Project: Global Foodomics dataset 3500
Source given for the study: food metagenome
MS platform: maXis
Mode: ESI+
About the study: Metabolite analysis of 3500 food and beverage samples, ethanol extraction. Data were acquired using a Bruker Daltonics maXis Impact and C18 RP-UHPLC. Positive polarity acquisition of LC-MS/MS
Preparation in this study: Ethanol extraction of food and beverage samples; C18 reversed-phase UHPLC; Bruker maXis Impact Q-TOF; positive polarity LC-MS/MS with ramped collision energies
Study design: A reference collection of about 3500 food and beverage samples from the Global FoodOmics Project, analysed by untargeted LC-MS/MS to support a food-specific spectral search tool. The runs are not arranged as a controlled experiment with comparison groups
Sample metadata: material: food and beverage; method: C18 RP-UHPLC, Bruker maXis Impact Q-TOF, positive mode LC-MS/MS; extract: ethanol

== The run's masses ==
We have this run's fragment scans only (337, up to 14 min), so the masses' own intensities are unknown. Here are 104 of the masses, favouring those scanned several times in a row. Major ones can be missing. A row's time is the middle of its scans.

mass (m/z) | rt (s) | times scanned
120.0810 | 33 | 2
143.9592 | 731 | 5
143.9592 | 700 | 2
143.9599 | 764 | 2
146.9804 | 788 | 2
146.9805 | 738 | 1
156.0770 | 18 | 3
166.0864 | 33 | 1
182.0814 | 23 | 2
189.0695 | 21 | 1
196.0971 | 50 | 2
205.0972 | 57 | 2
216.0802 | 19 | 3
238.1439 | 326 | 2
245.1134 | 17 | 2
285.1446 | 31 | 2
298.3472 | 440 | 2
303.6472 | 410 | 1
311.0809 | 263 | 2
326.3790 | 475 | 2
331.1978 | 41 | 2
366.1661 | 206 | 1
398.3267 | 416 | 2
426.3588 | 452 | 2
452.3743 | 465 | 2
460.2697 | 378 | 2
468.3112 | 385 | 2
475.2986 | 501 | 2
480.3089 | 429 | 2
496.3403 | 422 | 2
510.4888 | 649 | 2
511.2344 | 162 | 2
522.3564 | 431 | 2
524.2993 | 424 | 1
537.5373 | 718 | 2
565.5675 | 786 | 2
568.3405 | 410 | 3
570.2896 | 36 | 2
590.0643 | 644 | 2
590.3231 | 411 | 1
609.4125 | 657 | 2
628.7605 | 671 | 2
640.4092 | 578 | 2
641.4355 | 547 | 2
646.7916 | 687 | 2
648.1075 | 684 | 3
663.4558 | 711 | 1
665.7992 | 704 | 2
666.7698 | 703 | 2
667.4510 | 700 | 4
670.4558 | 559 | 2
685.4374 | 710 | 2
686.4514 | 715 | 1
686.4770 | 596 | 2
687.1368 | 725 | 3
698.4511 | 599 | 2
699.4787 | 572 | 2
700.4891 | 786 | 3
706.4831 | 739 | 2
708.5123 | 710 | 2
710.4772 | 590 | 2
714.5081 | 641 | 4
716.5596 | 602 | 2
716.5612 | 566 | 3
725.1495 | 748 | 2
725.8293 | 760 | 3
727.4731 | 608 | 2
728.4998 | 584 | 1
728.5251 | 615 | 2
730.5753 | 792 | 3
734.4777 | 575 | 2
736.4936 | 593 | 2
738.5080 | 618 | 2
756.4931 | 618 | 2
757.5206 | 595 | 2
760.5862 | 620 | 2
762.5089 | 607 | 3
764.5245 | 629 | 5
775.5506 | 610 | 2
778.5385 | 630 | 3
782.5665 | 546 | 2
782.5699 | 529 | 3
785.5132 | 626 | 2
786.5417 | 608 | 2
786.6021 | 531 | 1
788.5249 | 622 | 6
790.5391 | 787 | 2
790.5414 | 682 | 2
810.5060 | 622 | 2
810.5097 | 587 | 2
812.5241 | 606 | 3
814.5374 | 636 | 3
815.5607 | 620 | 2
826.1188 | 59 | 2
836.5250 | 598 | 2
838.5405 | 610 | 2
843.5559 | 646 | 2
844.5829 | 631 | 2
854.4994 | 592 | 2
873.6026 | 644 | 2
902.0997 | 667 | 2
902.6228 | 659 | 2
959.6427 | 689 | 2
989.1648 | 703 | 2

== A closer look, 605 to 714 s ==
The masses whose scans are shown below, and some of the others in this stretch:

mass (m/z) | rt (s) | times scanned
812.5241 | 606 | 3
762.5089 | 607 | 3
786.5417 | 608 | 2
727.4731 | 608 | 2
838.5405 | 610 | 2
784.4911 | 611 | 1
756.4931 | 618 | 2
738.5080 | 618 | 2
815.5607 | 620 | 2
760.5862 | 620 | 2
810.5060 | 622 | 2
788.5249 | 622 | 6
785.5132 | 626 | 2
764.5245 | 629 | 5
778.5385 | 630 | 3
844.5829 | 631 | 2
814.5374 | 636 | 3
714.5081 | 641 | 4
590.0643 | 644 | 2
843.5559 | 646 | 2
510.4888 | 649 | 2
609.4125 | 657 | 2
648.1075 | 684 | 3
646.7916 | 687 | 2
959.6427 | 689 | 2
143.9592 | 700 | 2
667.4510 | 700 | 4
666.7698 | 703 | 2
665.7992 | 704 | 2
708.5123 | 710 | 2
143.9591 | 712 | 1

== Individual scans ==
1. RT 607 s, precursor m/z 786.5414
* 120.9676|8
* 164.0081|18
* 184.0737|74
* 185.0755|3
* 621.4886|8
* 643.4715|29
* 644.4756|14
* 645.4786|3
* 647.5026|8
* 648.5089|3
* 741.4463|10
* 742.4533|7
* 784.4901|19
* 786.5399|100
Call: Tentative composition C46H77NO7P+. A better scan would help confirm this. Estimated probability 0.67.
Fragment ions:
  786.5399: precursor
  184.0737: C5H15NO4P+

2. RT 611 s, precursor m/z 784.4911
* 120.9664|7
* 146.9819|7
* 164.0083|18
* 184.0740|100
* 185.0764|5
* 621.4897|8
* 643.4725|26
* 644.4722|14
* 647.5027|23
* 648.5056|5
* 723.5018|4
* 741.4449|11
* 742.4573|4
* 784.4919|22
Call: Tentative composition C43H72NNaO8P+. Estimated probability 0.68. Likely class: Glycerophospholipids.
Fragment ions:
  784.4919: precursor
  741.4449: C41H67NaO8P+ (loss of C2H5N)
  647.5027: C41H68NaO4+ (loss of C2H4NO4P)
  644.4722: C42H62NO4+
  164.0083: C2H8NNaO4P+
  146.9819: C2H5NaO4P+

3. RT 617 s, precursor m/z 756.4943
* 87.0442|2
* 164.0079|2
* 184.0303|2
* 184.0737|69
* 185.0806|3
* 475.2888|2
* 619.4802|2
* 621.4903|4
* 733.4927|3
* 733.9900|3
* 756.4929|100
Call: A weak lead: PE 34:1, C39H76NO8P, [M+K]+. Another ion of the same compound would help confirm this. Estimated probability 0.58.
Fragment ions:
  756.4929: precursor
  185.0806: C9H13O4+

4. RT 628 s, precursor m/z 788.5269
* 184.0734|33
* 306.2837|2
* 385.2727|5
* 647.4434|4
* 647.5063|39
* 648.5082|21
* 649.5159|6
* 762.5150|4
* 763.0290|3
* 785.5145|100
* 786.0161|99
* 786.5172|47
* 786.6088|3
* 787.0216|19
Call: Ion formula C45H75NO8P+; adduct and structure open. Some main peaks are unassigned, so the spectrum may be mixed.

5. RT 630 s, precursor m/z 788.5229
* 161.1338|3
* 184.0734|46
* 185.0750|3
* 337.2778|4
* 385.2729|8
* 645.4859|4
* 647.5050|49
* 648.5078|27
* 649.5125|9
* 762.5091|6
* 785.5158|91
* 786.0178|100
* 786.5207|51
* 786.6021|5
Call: Ion formula C45H75NO8P+; adduct and structure open. Some main peaks are unassigned, so the spectrum may be mixed.

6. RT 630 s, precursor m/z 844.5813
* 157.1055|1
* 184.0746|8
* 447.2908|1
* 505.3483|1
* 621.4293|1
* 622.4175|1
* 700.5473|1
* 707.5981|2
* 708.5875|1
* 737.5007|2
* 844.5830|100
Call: Tentative composition C47H84NNaO8P+. Another ion of the same compound would help confirm this. Estimated probability 0.74.
Fragment ions:
  844.5830: precursor
  707.5981: C45H80NaO4+ (loss of C2H4NO4P)
  447.2908: C30H39O3+

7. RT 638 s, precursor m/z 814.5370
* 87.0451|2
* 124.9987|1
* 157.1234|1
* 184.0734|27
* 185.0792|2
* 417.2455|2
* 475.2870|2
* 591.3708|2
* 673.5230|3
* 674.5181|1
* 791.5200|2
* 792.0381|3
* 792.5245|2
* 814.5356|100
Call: Ion formula C47H77NO8P+; adduct and structure open. Estimated probability 0.92. Likely class: Glycerophospholipids. A better scan would help confirm this.
Fragment ions:
  814.5356: precursor
  674.5181: C44H68NO4+ (loss of C3H9O4P)
  673.5230: C45H69O4+ (loss of C2H8NO4P)
  475.2870: C31H39O4+
  184.0734: C5H15NO4P+
  157.1234: C9H17O2+
  87.0451: C4H7O2+

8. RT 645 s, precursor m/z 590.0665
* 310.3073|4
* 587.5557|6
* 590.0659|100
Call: Likely inorganic or metal-containing ion. A better scan would help confirm this. Estimated probability 0.78.

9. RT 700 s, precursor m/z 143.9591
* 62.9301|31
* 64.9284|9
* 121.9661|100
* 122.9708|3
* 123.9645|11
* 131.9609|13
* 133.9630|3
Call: Likely inorganic or metal-containing ion. Estimated probability 0.80.

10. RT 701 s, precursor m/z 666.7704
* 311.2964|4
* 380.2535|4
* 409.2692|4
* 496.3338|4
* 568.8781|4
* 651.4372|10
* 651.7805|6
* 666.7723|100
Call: Likely inorganic or metal-containing ion. A better scan would help confirm this. Estimated probability 0.75.

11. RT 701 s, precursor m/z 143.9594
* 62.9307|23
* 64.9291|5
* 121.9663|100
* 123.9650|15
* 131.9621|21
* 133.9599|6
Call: Likely inorganic or metal-containing ion. Estimated probability 0.80.

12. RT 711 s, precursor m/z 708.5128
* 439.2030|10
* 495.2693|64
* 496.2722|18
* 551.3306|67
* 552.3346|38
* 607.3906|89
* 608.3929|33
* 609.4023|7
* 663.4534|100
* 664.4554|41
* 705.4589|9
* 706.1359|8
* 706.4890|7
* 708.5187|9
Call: Formula candidates: C44H71NO4P+ 0.13. Losses from the precursor: C2H7N to 663.4534.

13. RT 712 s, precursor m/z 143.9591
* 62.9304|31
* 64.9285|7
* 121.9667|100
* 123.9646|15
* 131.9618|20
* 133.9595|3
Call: Likely inorganic or metal-containing ion. Estimated probability 0.80.

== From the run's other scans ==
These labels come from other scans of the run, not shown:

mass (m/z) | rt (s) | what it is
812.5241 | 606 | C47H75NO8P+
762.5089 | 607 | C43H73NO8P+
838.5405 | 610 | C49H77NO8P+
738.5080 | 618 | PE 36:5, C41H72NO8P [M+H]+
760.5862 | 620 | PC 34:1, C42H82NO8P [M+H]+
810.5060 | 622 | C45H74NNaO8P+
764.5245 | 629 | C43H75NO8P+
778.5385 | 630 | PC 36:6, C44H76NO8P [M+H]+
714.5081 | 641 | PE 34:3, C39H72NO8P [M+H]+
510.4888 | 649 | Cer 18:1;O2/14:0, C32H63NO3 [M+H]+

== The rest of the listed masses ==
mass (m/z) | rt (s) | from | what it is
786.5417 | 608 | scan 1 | tentatively C46H77NO7P+
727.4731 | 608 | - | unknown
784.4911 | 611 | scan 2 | tentatively C43H72NNaO8P+
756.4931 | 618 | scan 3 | tentatively PE 34:1, C39H76NO8P [M+K]+
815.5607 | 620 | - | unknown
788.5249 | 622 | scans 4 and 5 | probably C45H75NO8P+ (the spectrum may be mixed)
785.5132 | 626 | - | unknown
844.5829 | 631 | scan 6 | tentatively C47H84NNaO8P+
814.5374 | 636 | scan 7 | probably C47H77NO8P+
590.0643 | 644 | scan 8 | probably an inorganic or metal-containing ion
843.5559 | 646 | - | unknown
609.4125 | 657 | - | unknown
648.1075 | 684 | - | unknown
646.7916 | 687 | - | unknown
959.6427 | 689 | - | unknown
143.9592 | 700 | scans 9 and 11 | probably an inorganic or metal-containing ion
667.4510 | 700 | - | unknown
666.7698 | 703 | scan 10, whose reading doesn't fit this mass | unknown
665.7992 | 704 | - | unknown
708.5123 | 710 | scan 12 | unknown
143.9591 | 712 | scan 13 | probably an inorganic or metal-containing ion